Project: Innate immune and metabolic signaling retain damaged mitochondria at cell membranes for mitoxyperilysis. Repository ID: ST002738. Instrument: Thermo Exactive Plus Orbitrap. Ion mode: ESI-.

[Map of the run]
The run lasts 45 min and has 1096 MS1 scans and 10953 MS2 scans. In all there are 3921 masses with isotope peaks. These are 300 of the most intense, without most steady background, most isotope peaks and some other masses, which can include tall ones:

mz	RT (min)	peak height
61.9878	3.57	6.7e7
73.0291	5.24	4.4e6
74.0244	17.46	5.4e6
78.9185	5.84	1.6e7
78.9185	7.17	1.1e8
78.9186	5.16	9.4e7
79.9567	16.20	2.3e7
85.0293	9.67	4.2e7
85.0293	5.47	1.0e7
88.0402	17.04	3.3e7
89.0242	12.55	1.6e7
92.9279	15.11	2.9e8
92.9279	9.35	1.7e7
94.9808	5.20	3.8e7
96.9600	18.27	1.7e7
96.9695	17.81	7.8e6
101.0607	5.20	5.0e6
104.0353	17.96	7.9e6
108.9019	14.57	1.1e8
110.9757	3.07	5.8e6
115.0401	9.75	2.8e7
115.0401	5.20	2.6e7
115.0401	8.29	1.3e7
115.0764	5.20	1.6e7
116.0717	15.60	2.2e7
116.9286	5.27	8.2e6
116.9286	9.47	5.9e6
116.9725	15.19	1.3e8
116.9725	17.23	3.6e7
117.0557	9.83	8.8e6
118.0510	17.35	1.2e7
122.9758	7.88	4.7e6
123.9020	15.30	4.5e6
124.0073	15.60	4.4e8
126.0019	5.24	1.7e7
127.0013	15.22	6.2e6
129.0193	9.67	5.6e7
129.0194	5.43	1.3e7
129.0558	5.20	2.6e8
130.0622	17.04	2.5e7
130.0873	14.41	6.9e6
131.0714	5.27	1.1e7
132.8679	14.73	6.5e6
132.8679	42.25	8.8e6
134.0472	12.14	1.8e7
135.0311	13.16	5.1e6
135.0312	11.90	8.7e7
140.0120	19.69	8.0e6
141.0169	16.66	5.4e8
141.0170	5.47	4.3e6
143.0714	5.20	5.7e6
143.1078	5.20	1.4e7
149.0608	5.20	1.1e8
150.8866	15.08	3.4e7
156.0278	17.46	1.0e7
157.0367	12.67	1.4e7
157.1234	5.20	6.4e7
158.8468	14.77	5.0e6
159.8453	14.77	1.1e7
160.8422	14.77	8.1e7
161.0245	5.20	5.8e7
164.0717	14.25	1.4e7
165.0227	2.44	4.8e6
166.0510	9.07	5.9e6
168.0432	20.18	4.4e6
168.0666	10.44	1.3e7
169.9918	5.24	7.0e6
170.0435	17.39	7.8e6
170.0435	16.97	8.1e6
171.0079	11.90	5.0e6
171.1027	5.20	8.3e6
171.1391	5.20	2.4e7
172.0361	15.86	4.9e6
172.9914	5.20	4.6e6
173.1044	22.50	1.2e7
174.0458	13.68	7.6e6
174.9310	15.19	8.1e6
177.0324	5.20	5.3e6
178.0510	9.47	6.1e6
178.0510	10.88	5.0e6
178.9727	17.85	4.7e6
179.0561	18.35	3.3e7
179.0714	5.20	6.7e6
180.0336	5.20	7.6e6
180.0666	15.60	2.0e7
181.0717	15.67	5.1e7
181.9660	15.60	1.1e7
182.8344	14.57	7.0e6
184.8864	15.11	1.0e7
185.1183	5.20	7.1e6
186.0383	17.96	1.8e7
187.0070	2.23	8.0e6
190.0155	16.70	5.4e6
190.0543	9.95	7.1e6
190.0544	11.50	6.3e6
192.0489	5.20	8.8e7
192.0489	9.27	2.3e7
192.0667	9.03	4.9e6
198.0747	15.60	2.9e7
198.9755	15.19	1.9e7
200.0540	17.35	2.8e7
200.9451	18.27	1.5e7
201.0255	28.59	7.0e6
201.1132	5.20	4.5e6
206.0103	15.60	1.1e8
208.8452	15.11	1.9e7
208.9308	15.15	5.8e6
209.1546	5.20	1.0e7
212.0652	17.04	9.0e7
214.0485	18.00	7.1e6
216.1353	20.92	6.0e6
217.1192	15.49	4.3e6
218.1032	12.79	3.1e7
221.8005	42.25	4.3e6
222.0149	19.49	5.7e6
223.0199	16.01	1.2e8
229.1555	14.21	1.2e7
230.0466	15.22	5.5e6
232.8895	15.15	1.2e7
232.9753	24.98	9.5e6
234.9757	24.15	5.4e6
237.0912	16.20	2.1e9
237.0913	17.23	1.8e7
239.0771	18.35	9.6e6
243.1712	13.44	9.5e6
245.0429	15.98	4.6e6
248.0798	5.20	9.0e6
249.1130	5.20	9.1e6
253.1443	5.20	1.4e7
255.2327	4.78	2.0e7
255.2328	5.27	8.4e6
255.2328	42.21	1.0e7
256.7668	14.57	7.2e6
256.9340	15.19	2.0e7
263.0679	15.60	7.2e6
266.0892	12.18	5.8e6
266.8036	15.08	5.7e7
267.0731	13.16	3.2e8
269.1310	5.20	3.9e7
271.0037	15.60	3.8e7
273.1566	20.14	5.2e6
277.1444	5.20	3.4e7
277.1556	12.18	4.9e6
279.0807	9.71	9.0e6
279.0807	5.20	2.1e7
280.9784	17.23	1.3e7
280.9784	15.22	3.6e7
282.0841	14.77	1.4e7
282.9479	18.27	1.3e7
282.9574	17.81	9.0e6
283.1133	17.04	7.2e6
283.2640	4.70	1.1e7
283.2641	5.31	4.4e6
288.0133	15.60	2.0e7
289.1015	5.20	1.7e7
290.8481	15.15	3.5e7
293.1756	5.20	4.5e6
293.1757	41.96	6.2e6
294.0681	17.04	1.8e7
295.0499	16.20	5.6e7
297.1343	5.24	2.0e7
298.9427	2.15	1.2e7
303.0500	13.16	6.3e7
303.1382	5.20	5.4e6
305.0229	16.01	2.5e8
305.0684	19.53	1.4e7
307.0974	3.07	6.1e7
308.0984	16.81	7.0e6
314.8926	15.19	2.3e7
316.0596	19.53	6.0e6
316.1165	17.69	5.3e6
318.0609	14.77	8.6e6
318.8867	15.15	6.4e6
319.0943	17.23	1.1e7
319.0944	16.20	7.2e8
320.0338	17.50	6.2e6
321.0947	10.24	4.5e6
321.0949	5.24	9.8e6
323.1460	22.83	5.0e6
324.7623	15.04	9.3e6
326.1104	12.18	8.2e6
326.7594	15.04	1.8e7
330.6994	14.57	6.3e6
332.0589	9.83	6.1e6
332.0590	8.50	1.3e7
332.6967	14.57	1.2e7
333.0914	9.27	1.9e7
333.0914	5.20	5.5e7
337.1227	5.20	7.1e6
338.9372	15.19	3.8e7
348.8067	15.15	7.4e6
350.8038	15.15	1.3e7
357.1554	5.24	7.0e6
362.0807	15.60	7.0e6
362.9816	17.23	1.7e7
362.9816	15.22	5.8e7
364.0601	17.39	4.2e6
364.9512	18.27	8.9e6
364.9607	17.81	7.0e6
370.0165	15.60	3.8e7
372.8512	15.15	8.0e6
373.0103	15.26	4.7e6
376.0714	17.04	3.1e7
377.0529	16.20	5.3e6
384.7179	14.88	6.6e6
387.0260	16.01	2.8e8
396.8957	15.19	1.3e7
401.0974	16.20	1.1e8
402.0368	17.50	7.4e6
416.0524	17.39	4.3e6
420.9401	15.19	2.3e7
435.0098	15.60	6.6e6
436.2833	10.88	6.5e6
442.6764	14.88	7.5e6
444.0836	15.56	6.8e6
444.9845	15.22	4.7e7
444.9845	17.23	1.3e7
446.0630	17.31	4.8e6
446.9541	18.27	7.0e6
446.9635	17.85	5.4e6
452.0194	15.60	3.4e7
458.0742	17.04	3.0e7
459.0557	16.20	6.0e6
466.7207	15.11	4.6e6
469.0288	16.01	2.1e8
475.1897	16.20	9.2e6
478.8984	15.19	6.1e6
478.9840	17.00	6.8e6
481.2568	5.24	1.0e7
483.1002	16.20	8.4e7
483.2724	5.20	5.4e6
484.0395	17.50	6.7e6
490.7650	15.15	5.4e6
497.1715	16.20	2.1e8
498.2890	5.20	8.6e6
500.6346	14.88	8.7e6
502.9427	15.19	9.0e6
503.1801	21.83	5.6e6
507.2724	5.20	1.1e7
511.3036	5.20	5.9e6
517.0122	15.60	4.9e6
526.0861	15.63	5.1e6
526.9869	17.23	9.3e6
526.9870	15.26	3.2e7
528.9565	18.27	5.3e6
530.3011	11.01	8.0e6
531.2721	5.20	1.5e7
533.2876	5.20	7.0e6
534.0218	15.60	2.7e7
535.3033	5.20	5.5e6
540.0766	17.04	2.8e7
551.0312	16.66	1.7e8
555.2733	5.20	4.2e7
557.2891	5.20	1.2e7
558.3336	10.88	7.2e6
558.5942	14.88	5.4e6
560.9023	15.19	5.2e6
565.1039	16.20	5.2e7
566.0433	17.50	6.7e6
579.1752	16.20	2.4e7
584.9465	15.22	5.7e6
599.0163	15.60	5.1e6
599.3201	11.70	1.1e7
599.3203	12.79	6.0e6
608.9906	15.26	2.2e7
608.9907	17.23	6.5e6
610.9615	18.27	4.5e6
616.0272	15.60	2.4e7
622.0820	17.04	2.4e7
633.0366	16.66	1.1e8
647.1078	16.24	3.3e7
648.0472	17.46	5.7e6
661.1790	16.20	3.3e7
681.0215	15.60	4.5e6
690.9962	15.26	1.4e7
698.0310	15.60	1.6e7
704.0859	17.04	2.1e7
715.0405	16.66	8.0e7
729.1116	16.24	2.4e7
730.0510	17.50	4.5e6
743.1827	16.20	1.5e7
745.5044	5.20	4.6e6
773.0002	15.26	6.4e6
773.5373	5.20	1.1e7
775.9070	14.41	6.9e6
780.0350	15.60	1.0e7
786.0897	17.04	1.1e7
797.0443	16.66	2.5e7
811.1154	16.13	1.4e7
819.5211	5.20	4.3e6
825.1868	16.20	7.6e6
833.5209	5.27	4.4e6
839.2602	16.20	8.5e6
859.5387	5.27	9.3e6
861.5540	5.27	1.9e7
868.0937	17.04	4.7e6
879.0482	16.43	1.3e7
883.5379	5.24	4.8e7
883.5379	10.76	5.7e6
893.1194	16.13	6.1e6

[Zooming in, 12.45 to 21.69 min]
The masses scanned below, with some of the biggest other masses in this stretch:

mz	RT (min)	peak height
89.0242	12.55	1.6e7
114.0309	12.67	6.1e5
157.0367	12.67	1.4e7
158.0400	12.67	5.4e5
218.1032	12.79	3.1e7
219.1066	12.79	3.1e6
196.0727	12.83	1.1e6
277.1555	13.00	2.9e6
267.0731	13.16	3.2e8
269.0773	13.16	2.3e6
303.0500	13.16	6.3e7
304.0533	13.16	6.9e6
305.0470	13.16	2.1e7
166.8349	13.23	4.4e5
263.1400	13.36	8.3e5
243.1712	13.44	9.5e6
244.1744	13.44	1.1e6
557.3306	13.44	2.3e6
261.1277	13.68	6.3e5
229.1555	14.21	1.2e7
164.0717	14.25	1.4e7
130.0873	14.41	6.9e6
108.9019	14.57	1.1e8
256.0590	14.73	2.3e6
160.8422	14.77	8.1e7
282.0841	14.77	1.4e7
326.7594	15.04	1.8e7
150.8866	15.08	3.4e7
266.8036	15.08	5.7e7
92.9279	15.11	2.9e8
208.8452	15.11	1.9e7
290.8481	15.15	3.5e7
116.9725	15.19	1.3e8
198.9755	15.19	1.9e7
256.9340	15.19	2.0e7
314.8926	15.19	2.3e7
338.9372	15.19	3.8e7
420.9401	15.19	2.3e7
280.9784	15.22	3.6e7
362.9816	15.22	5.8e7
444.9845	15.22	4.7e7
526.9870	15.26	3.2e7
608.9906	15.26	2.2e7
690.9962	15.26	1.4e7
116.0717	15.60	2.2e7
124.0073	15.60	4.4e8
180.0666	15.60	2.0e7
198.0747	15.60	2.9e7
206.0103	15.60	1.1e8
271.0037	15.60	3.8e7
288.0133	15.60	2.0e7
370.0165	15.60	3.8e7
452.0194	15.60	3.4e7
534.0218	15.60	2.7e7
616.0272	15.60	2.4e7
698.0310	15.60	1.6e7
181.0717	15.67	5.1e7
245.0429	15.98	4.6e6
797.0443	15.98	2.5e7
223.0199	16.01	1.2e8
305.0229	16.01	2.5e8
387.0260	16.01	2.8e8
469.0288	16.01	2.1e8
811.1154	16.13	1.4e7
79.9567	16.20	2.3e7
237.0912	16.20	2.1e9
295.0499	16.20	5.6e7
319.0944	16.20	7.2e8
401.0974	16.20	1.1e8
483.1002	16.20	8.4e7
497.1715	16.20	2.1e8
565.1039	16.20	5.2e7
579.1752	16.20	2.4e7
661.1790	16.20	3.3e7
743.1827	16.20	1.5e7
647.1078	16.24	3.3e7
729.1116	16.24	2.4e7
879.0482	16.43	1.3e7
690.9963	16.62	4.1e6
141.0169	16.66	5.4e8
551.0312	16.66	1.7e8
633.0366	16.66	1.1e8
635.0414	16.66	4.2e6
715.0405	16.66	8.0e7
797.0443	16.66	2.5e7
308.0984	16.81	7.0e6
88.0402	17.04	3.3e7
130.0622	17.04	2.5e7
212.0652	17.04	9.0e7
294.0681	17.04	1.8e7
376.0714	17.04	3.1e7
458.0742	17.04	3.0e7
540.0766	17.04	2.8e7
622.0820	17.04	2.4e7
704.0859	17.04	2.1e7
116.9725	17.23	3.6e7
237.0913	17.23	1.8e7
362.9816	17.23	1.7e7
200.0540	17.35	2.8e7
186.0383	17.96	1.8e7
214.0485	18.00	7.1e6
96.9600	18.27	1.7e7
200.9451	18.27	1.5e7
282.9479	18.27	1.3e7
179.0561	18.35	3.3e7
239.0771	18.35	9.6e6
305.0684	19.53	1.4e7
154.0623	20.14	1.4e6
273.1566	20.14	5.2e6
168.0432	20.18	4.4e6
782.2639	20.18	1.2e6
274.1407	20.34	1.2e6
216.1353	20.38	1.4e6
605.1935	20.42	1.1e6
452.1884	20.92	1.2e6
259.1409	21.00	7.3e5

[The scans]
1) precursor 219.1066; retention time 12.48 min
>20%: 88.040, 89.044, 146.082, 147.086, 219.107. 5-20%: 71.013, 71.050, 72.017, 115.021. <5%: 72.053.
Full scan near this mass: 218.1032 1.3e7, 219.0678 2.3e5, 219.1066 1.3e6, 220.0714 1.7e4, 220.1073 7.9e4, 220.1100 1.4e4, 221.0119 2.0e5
Likely pantothenic acid, CC(C)(CO)C(O)C(=O)NCCC(=O)O (C9H17NO5, [M-H]-). Class: Organooxygen compounds. The selected precursor is its M+1 isotope peak.

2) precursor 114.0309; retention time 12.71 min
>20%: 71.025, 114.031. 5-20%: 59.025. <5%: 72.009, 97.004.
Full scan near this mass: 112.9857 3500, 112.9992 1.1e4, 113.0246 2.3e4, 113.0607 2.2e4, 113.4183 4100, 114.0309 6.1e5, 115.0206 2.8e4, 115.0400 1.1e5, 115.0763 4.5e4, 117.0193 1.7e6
Ion C3H4N3O2-, likely [M-H]- of C3H5N3O2; structure open.
Peak assignments: m/z 71.025 C2H3N2O-; m/z 114.031 C3H4N3O2- precursor
Structure candidates for C3H5N3O2 [M-H]-, most likely first: 1,3,5-triazinane-2,4-dione, O=C1NCNC(=O)N1 (11%); 1,2,4-triazinane-3,5-dione, O=C1CNNC(=O)N1 (8%); NC1=NC(=O)NC1O (in silico) (6%); none of these (75%)

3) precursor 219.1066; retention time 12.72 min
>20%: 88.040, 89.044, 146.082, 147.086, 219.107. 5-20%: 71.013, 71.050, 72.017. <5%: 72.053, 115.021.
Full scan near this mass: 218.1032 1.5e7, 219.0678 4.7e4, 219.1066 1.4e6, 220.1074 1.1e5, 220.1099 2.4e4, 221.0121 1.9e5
Likely pantothenic acid, CC(C)(CO)C(O)C(=O)NCCC(=O)O (C9H17NO5, [M-H]-). The selected precursor is its M+1 isotope peak.

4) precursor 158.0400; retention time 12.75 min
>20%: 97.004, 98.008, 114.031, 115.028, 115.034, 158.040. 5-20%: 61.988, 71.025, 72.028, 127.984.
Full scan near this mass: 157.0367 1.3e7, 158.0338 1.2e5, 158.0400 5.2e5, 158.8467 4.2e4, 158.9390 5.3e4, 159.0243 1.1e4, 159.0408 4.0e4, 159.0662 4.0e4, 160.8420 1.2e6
The ion is C4H5N4O3-. The selected precursor is its M+1 isotope peak.

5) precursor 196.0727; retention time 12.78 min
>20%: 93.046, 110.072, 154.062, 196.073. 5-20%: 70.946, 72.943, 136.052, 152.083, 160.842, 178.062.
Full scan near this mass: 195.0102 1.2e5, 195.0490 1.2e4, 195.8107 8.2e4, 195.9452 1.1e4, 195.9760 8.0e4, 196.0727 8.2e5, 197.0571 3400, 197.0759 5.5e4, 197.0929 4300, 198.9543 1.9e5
Level 3: C8H11N3O3 | [M-H]- | N-Acetylhistidine or isomer | CC(=O)NC(Cc1cnc[nH]1)C(=O)O. Compound class: Carboxylic acids and derivatives.
Peak assignments: m/z 93.046 C5H5N2-; m/z 110.072 C5H8N3-; m/z 136.052 C6H6N3O-; m/z 152.083 C7H10N3O-; m/z 154.062 C6H8N3O2-; m/z 178.062 C8H8N3O2-; m/z 196.073 C8H10N3O3- precursor

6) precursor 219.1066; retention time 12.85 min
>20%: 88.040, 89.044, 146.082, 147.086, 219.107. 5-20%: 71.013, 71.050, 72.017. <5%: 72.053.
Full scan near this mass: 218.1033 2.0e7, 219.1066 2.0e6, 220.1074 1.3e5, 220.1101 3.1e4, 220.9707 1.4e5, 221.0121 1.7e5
Likely pantothenic acid, CC(C)(CO)C(O)C(=O)NCCC(=O)O (C9H17NO5, [M-H]-). The selected precursor is its M+1 isotope peak.

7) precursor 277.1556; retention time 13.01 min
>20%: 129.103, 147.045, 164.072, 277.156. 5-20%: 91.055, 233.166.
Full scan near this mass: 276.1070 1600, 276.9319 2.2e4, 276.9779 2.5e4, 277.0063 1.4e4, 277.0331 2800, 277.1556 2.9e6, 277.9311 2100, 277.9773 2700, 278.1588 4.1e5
The ion is C15H21N2O3-. Class: Carboxylic acids and derivatives.
Peak assignments: m/z 91.055 C7H7-; m/z 129.103 C6H13N2O-; m/z 147.045 C9H7O2-; m/z 164.072 C9H10NO2-; m/z 233.166 C14H21N2O-; m/z 277.156 C15H21N2O3- precursor

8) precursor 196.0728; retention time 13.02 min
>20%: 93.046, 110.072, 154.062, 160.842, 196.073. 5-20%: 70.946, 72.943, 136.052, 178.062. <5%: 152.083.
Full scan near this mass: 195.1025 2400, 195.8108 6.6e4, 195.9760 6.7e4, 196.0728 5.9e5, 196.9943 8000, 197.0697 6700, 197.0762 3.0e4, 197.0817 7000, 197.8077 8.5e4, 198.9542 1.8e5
Tentatively N-Acetylhistidine, CC(=O)NC(Cc1cnc[nH]1)C(=O)O or a related isomer (C8H11N3O3, [M-H]-).
Peak assignments: m/z 93.046 C5H5N2-; m/z 110.072 C5H8N3-; m/z 136.052 C6H6N3O-; m/z 152.083 C7H10N3O-; m/z 154.062 C6H8N3O2-; m/z 178.062 C8H8N3O2-; m/z 196.073 C8H10N3O3- precursor
Structure candidates for C8H11N3O3 [M-H]-, most likely first: N-Acetylhistidine, CC(=O)NC(Cc1cnc[nH]1)C(=O)O (43%); none of these (57%)

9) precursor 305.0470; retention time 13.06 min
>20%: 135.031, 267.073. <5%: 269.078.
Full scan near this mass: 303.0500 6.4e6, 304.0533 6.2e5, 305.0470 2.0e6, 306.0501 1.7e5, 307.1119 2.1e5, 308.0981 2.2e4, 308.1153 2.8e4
Likely Inosine, O=c1nc[nH]c2c1ncn2C1OC(CO)C(O)C1O (C10H12N4O5, [M+Cl]-). The selected precursor is its M+2 isotope peak.

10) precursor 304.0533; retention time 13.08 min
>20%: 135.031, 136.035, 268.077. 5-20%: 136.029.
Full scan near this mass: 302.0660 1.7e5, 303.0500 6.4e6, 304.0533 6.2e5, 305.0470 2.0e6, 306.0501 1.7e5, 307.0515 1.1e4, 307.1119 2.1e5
The ion is C10H12ClN4O5-. The selected precursor is its M+1 isotope peak.

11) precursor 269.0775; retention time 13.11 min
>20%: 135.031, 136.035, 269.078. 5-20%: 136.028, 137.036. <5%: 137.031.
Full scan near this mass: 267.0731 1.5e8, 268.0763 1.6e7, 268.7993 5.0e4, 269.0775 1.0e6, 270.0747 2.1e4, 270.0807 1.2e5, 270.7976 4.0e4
Precursor loses C5H8O4 to 137.036. Low-mass fragments fit 135.031 C5H3N4O-. No confident formula. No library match.

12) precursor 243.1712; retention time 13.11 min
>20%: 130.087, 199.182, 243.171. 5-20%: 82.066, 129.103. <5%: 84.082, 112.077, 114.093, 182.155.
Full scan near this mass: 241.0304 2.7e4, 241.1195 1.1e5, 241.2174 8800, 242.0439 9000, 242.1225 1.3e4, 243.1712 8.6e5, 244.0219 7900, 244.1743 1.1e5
Ion C12H23N2O3-, likely [M-H]- of C12H24N2O3; structure open. Class: Carboxylic acids and derivatives.
Peak assignments: m/z 82.066 C5H8N-; m/z 129.103 C6H13N2O-; m/z 130.087 C6H12NO2-; m/z 182.155 C11H20NO-; m/z 199.182 C11H23N2O-; m/z 243.171 C12H23N2O3- precursor

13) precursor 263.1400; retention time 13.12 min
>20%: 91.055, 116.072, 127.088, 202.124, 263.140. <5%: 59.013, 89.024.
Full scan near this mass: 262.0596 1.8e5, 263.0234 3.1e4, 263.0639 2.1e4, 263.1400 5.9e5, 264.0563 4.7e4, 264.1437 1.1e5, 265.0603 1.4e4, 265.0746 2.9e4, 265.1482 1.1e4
Likely Phenylalanylvaline, CC(C)C(NC(=O)C(N)Cc1ccccc1)C(=O)O or a close isomer (C14H20N2O3, [M-H]-). Class: Carboxylic acids and derivatives.
Peak assignments: m/z 91.055 C7H7-; m/z 116.072 C5H10NO2-; m/z 127.088 C6H11N2O-; m/z 202.124 C13H16NO-; m/z 263.140 C14H19N2O3- precursor

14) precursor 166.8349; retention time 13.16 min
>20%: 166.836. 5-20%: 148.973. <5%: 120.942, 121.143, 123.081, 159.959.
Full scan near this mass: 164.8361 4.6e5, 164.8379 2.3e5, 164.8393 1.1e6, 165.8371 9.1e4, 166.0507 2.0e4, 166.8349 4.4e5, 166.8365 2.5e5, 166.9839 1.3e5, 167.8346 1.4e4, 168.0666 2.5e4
Reads as inorganic or metal-containing ion.

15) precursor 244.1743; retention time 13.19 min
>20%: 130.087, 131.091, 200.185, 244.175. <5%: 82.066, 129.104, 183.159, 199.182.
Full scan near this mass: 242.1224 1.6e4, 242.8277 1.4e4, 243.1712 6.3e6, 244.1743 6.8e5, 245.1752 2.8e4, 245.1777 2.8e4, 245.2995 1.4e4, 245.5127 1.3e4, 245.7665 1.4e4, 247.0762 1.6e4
The ion is C12H23N2O3-. The selected precursor is its M+1 isotope peak.

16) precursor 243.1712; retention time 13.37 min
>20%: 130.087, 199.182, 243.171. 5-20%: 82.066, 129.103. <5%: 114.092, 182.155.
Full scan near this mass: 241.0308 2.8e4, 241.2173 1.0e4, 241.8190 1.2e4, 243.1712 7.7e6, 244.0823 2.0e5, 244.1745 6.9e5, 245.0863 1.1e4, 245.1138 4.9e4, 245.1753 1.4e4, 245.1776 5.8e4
The ion is C12H23N2O3-. Class: Carboxylic acids and derivatives.
Peak assignments: m/z 82.066 C5H8N-; m/z 129.103 C6H13N2O-; m/z 130.087 C6H12NO2-; m/z 199.182 C11H23N2O-; m/z 243.171 C12H23N2O3- precursor

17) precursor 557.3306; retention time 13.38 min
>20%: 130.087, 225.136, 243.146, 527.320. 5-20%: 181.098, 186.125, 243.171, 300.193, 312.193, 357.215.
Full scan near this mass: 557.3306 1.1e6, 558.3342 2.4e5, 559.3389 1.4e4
Ion C25H45N6O8-, likely [M-H]- of C25H46N6O8; structure open.
Peak assignments: m/z 130.087 C6H12NO2-; m/z 181.098 C9H13N2O2-; m/z 186.125 C8H16N3O2-; m/z 225.136 C10H17N4O2-; m/z 243.146 C10H19N4O3-; m/z 243.171 C12H23N2O3-; m/z 300.193 C14H26N3O4-; m/z 312.193 C15H26N3O4-; m/z 357.215 C16H29N4O5-; m/z 527.320 C24H43N6O7-

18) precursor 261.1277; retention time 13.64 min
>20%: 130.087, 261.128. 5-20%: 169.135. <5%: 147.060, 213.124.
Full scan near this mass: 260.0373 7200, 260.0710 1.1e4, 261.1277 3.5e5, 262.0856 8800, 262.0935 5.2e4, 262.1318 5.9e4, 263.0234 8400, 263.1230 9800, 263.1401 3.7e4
Ion C11H21N2O3S-, likely [M-H]- of C11H22N2O3S; structure open.
Peak assignments: m/z 130.087 C6H12NO2-; m/z 169.135 C9H17N2O-; m/z 213.124 C10H17N2O3-; m/z 261.128 C11H21N2O3S- precursor
Structure candidates for C11H22N2O3S [M-H]-, most likely first: methionylisoleucine, CCC(C)C(NC(=O)C(N)CCSC)C(=O)O (8%); Met-Leu, CSCCC(N)C(=O)NC(CC(C)C)C(=O)O (6%); none of these (86%)

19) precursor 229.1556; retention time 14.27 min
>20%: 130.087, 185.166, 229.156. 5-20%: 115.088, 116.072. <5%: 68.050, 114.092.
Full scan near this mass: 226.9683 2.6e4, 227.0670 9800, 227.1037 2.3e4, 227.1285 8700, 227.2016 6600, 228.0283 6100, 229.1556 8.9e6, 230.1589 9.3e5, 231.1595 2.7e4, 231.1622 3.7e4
Ion C11H21N2O3-, likely [M-H]- of C11H22N2O3; structure open. Class: Carboxylic acids and derivatives.
Peak assignments: m/z 115.088 C5H11N2O-; m/z 116.072 C5H10NO2-; m/z 130.087 C6H12NO2-; m/z 185.166 C10H21N2O-; m/z 229.156 C11H21N2O3- precursor
Structure candidates for C11H22N2O3 [M-H]-, most likely first: Valylleucine, CC(C)CC(NC(=O)C(N)C(C)C)C(=O)O (24%); ValylIsoleucine, CCC(C)C(NC(=O)C(N)C(C)C)C(=O)O (15%); Leucylvaline, CC(C)CC(N)C(=O)NC(C(=O)O)C(C)C (3%); none of these (58%)

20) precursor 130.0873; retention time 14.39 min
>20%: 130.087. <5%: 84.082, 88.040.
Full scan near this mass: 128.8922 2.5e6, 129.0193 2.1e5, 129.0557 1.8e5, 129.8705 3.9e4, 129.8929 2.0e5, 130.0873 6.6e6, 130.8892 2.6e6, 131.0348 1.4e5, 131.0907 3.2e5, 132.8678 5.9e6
The ion is C6H12NO2-. Class: Carboxylic acids and derivatives. A better scan would help confirm this.
Peak assignments: m/z 84.082 C5H10N-; m/z 88.040 C3H6NO2-; m/z 130.087 C6H12NO2- precursor

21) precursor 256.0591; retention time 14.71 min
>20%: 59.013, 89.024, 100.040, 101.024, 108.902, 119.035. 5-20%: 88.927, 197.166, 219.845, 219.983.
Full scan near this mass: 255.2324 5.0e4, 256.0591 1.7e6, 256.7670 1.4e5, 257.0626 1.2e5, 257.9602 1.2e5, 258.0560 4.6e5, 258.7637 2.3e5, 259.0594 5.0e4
Ion C8H15ClNO6-, likely [M+Cl]- of C8H15NO6; structure open. Class: Organooxygen compounds.
Peak assignments: m/z 59.013 C2H3O2-; m/z 89.024 C3H5O3-; m/z 100.040 C4H6NO2-; m/z 101.024 C4H5O3-; m/z 119.035 C4H7O4-

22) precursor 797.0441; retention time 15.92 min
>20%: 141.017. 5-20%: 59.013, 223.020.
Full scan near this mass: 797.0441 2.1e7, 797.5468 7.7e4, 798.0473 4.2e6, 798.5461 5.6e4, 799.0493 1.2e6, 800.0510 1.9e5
Probably not a sample metabolite as such: salt cluster ion, C20H30O20Na9-.

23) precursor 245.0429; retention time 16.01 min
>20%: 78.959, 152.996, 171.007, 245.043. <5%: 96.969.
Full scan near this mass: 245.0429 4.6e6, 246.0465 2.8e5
The ion is C6H14O8P-.
Peak assignments: m/z 78.959 O3P-; m/z 152.996 C3H6O5P-; m/z 171.007 C3H8O6P-; m/z 245.043 C6H14O8P- precursor

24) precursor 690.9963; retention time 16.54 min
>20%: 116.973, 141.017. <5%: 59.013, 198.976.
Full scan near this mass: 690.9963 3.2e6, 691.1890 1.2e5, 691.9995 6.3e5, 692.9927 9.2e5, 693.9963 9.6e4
Reads as inorganic or metal-containing ion.

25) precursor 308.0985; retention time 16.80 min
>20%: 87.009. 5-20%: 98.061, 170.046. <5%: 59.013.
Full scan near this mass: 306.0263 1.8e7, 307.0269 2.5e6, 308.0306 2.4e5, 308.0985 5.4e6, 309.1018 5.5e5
[M-H]-, C11H19NO9, CC(O)=NC1C(O)CC(O)(C(=O)O)OC1C(O)C(O)CO, N-acetylneuraminate [level 2] Ambiguous: Aceneuramic acid (CC(=O)NC(C(O)CC(=O)C(=O)O)C(O)C(O)C(O)CO) fits too. Class: Organooxygen compounds.
Peak assignments: m/z 59.013 C2H3O2-; m/z 87.009 C3H3O3-; m/z 98.061 C5H8NO-; m/z 170.046 C7H8NO4-

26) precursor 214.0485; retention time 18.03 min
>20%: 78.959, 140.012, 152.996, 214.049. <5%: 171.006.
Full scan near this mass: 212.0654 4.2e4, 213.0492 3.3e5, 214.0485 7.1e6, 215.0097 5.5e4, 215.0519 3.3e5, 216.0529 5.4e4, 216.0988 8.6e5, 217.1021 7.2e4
The ion is C5H13NO6P-. Class: Glycerophospholipids.
Peak assignments: m/z 78.959 O3P-; m/z 140.012 C2H7NO4P-; m/z 152.996 C3H6O5P-; m/z 214.049 C5H13NO6P- precursor

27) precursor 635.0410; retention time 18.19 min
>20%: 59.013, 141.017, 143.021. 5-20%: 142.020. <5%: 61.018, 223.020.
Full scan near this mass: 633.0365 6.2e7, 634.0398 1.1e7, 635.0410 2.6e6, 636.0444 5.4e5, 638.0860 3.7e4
Formula C18H14F2N8O16 ([M-H]-), rings plus double bonds: 15. No structure assigned.
Peak assignments: m/z 59.013 C2H3O2-

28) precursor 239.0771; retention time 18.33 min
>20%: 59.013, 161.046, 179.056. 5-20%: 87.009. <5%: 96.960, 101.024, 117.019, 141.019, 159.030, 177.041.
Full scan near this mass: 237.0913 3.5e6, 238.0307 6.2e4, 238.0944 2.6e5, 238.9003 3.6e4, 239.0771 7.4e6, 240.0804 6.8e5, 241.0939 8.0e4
The ion is C8H15O8-. Class: Organooxygen compounds.
Peak assignments: m/z 59.013 C2H3O2-; m/z 87.009 C3H3O3-; m/z 117.019 C4H5O4-; m/z 161.046 C6H9O5-; m/z 179.056 C6H11O6-

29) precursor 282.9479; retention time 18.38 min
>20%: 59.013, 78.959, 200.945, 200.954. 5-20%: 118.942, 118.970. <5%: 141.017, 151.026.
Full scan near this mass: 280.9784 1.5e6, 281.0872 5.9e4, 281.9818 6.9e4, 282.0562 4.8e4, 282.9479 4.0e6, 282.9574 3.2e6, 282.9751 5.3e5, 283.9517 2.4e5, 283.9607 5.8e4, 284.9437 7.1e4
Reads as inorganic or metal-containing ion.

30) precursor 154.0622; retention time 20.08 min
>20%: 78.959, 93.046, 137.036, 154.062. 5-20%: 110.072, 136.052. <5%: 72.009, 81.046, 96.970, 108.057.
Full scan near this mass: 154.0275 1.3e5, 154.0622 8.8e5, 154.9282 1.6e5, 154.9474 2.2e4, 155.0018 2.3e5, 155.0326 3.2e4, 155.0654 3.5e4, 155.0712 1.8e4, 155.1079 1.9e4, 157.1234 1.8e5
The ion is C6H8N3O2-. Class: Carboxylic acids and derivatives.
Peak assignments: m/z 72.009 C2H2NO2-; m/z 81.046 C4H5N2-; m/z 93.046 C5H5N2-; m/z 108.057 C5H6N3-; m/z 110.072 C5H8N3-; m/z 136.052 C6H6N3O-; m/z 137.036 C6H5N2O2-; m/z 154.062 C6H8N3O2- precursor

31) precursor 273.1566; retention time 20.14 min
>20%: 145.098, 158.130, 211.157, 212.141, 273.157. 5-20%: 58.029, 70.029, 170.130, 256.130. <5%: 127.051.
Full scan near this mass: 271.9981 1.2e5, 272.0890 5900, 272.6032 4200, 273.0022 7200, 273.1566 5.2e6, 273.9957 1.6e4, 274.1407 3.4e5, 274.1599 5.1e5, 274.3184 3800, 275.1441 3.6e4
The ion is C11H21N4O4-. Class: Carboxylic acids and derivatives.
Peak assignments: m/z 58.029 C2H4NO-; m/z 70.029 C3H4NO-; m/z 127.051 C5H7N2O2-; m/z 145.098 C6H13N2O2-; m/z 158.130 C7H16N3O-; m/z 170.130 C8H16N3O-; m/z 211.157 C10H19N4O-; m/z 212.141 C10H18N3O2-; m/z 256.130 C11H18N3O4-; m/z 273.157 C11H21N4O4- precursor

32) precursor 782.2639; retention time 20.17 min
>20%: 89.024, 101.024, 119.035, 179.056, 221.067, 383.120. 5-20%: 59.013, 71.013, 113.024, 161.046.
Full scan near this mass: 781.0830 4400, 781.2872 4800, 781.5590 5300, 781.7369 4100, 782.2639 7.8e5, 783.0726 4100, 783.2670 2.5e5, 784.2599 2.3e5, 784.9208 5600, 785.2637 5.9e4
Low-mass fragments fit 119.035 C4H7O4-, 113.024 C5H5O3-, 101.024 C4H5O3-, 89.024 C3H5O3-, 71.013 C3H3O2-, 59.013 C2H3O2-. Commonly read as 89.024 (lactate), though other structures fit. No confident formula. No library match.

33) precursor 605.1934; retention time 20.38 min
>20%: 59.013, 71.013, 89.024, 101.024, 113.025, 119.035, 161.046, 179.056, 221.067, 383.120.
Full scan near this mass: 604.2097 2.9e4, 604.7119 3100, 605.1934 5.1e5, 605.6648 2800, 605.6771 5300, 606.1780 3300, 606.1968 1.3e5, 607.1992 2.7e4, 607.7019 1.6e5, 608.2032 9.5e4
The ion is C22H37O19-. Class: Organooxygen compounds.
Peak assignments: m/z 59.013 C2H3O2-; m/z 71.013 C3H3O2-; m/z 89.024 C3H5O3-; m/z 101.024 C4H5O3-; m/z 113.025 C5H5O3-; m/z 119.035 C4H7O4-; m/z 161.046 C6H9O5-; m/z 179.056 C6H11O6-; m/z 221.067 C8H13O7-; m/z 383.120 C14H23O12-

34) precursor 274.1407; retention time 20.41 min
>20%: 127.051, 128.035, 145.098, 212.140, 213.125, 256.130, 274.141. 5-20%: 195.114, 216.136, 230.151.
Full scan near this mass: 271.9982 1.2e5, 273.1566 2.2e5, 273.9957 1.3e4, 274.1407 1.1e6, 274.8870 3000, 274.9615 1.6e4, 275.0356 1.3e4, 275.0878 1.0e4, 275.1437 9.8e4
The ion is C11H20N3O5-.
Peak assignments: m/z 127.051 C5H7N2O2-; m/z 128.035 C5H6NO3-; m/z 145.098 C6H13N2O2-; m/z 195.114 C10H15N2O2-; m/z 212.140 C10H18N3O2-; m/z 213.125 C10H17N2O3-; m/z 216.136 C9H18N3O3-; m/z 230.151 C10H20N3O3-; m/z 256.130 C11H18N3O4-; m/z 274.141 C11H20N3O5- precursor

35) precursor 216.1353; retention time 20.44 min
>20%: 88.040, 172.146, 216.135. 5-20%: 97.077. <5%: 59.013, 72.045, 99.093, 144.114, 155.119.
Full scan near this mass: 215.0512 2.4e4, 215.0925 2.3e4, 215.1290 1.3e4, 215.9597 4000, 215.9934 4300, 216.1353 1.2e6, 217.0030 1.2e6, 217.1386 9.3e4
The ion is C9H18N3O3-. Class: Carboxylic acids and derivatives.
Peak assignments: m/z 59.013 C2H3O2-; m/z 88.040 C3H6NO2-; m/z 97.077 C5H9N2-; m/z 144.114 C6H14N3O-; m/z 172.146 C8H18N3O-; m/z 216.135 C9H18N3O3- precursor

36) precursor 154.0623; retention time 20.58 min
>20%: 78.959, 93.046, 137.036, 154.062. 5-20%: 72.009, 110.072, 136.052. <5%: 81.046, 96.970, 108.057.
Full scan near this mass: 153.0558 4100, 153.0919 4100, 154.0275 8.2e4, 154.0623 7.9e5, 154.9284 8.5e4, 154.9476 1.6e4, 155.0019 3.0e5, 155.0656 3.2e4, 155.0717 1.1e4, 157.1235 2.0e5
The ion is C6H8N3O2-. Class: Carboxylic acids and derivatives.
Peak assignments: m/z 72.009 C2H2NO2-; m/z 81.046 C4H5N2-; m/z 93.046 C5H5N2-; m/z 108.057 C5H6N3-; m/z 110.072 C5H8N3-; m/z 136.052 C6H6N3O-; m/z 137.036 C6H5N2O2-; m/z 154.062 C6H8N3O2- precursor

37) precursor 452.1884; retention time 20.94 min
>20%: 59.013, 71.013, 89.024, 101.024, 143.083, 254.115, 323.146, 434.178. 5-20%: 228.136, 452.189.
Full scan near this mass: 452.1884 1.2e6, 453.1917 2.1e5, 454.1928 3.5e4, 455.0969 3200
Ion C17H30N3O11-, likely [M-H]- of C17H31N3O11; structure open.
Peak assignments: m/z 59.013 C2H3O2-; m/z 71.013 C3H3O2-; m/z 89.024 C3H5O3-; m/z 101.024 C4H5O3-; m/z 143.083 C6H11N2O2-; m/z 228.136 C10H18N3O3-; m/z 254.115 C11H16N3O4-; m/z 323.146 C12H23N2O8-; m/z 434.178 C17H28N3O10-; m/z 452.189 C17H30N3O11- precursor

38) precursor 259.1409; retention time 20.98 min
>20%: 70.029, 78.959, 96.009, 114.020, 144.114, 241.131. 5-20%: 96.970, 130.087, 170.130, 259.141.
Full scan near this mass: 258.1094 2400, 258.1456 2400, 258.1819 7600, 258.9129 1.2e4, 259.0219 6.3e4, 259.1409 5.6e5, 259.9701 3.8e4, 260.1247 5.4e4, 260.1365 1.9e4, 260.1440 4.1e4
The ion is C10H19N4O4-. Class: Carboxylic acids and derivatives.
Peak assignments: m/z 70.029 C3H4NO-; m/z 96.009 C4H2NO2-; m/z 114.020 C4H4NO3-; m/z 130.087 C6H12NO2-; m/z 144.114 C6H14N3O-; m/z 170.130 C8H16N3O-; m/z 241.131 C10H17N4O3-; m/z 259.141 C10H19N4O4- precursor

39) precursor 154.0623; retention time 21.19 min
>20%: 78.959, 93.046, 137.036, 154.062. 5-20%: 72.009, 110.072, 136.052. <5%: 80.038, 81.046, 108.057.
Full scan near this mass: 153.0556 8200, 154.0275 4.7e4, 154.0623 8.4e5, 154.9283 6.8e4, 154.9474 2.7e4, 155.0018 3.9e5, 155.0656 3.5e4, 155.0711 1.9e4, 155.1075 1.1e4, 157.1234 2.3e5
[M-H]- of histidine (C6H9N3O2); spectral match. NC(Cc1cnc[nH]1)C(=O)O. Belongs to Organic acids and derivatives > Carboxylic acids and derivatives.
Peak assignments: m/z 72.009 C2H2NO2-; m/z 80.038 C4H4N2-•; m/z 81.046 C4H5N2- (piece *Cc1cnc[nH]1); m/z 93.046 C5H5N2-; m/z 108.057 C5H6N3-; m/z 110.072 C5H8N3-; m/z 136.052 C6H6N3O-; m/z 137.036 C6H5N2O2-; m/z 154.062 C6H8N3O2- precursor

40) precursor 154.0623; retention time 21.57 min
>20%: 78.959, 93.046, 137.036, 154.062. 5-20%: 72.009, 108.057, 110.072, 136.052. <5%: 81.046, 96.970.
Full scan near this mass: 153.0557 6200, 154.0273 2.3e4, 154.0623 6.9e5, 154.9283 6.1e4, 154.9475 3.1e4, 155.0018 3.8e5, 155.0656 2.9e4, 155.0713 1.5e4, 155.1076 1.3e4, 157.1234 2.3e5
histidine, C6H9N3O2, [M-H]-, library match (level 2). SMILES NC(Cc1cnc[nH]1)C(=O)O. (Carboxylic acids and derivatives).
Peak assignments: m/z 72.009 C2H2NO2-; m/z 81.046 C4H5N2- (piece *Cc1cnc[nH]1); m/z 93.046 C5H5N2-; m/z 108.057 C5H6N3-; m/z 110.072 C5H8N3-; m/z 136.052 C6H6N3O-; m/z 137.036 C6H5N2O2-; m/z 154.062 C6H8N3O2- precursor

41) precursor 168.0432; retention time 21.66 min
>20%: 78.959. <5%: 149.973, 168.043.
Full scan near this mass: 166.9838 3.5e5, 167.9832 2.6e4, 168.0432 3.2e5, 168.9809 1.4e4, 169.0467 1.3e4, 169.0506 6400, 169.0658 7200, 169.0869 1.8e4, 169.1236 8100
Ion C4H11NO4P-, likely [M-H]- of C4H12NO4P; structure open.
Peak assignments: m/z 78.959 O3P-; m/z 168.043 C4H11NO4P- precursor
Structure candidates for C4H12NO4P [M-H]-, most likely first: Demanyl phosphate, CN(C)CCOP(=O)(O)O (16%); 3-aminobutan-2-yl dihydrogen phosphate, CC(N)C(C)OP(=O)(O)O (5%); none of these (79%)

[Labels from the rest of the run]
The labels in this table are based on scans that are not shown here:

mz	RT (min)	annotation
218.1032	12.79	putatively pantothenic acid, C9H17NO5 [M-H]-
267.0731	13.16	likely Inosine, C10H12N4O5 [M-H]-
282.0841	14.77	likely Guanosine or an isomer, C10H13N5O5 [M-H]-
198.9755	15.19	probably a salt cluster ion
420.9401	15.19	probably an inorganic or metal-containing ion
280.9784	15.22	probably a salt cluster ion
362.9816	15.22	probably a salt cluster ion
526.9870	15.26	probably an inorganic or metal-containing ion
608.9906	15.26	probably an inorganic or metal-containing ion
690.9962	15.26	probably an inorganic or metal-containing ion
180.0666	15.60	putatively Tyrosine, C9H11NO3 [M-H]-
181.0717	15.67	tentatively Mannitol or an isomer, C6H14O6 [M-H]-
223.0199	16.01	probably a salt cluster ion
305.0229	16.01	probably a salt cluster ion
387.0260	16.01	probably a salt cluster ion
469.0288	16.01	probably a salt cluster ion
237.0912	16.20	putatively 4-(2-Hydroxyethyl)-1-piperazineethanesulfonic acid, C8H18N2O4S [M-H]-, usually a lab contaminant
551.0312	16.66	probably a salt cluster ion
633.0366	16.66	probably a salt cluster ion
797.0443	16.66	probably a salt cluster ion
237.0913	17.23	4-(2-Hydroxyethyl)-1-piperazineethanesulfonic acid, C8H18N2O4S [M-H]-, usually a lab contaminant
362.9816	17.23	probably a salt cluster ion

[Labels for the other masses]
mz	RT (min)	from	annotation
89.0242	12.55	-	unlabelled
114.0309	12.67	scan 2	probably C3H5N3O2 [M-H]-
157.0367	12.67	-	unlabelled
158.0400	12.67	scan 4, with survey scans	probably an isotope peak of 157.0367
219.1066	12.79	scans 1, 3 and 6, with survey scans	probably an isotope peak of 218.1032
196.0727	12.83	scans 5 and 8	tentatively N-Acetylhistidine or an isomer, C8H11N3O3 [M-H]-
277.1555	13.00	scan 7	C15H21N2O3-
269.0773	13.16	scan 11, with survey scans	probably an isotope peak of 267.0731
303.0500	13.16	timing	probably [M+Cl]- of the molecule that gives 267.0731 (likely Inosine)
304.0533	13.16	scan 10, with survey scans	probably an isotope peak of 303.0500
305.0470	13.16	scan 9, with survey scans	probably an isotope peak of 303.0500
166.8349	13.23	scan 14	probably an inorganic or metal-containing ion
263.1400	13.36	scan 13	likely Phenylalanylvaline or an isomer, C14H20N2O3 [M-H]-
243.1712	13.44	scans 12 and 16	probably C12H24N2O3 [M-H]-
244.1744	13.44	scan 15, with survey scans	probably an isotope peak of 243.1712
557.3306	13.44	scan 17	probably C25H46N6O8 [M-H]-
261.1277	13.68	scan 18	probably C11H22N2O3S [M-H]-
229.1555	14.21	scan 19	probably C11H22N2O3 [M-H]-
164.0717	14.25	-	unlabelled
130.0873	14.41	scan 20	probably C6H12NO2-
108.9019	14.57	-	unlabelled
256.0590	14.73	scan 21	probably C8H15NO6 [M+Cl]-
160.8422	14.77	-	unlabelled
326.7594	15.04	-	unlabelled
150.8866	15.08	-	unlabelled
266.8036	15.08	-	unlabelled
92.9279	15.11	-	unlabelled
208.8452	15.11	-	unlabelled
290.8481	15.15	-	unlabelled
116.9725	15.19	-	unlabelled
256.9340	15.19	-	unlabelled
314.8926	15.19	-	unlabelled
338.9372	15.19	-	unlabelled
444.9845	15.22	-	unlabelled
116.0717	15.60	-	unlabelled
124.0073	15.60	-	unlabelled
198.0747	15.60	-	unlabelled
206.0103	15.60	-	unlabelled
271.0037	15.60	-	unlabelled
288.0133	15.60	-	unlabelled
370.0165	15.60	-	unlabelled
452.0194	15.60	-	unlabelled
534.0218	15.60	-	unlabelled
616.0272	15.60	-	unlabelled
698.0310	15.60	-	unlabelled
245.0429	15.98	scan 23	C6H14O8P-
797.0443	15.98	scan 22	probably a salt cluster ion
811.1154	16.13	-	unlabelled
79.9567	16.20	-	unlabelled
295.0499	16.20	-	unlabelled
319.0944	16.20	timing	probably [M-H+CH3COONa]- of the molecule that gives 237.0912 (C8H18N2O4S), usually a lab contaminant
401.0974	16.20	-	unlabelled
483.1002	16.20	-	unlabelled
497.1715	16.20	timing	probably [2M+Na-2H]- of the molecule that gives 237.0912 (C8H18N2O4S), usually a lab contaminant
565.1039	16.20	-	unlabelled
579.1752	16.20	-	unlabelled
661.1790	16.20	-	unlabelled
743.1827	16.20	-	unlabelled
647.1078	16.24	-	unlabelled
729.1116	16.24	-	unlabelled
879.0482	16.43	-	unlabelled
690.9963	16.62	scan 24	probably an inorganic or metal-containing ion
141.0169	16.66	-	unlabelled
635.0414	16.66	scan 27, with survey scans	probably an isotope peak of 633.0366, and not the ion that its scan alone suggests
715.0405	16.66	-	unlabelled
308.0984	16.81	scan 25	putatively N-acetylneuraminate or an isomer, C11H19NO9 [M-H]-
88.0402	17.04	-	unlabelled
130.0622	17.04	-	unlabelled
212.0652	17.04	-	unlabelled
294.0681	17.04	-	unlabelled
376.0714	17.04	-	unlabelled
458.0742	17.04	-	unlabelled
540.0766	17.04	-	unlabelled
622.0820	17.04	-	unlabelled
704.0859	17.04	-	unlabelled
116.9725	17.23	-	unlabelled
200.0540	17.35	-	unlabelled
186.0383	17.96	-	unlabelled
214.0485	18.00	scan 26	C5H13NO6P-
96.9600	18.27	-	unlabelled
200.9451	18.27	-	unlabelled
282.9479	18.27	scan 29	probably an inorganic or metal-containing ion
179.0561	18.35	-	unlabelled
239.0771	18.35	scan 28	C8H15O8-
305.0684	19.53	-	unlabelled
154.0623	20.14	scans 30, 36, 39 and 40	putatively histidine, C6H9N3O2 [M-H]-
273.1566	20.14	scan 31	C11H21N4O4-
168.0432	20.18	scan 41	probably C4H12NO4P [M-H]-
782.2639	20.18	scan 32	unlabelled
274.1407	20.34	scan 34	C11H20N3O5-
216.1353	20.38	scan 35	C9H18N3O3-
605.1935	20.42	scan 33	C22H37O19-
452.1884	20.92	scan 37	probably C17H31N3O11 [M-H]-
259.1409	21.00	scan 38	C10H19N4O4-

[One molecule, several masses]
- At 13.16 min, 2 masses probably come from one molecule, likely Inosine (C10H12N4O5): 267.0731 [M-H]- and 303.0500 [M+Cl]-.
- At 16.20 min, 3 masses probably come from one molecule, putatively 4-(2-Hydroxyethyl)-1-piperazineethanesulfonic acid (C8H18N2O4S), usually a lab contaminant: 237.0912 [M-H]-, 319.0944 [M-H+CH3COONa]- and 497.1715 [2M+Na-2H]-.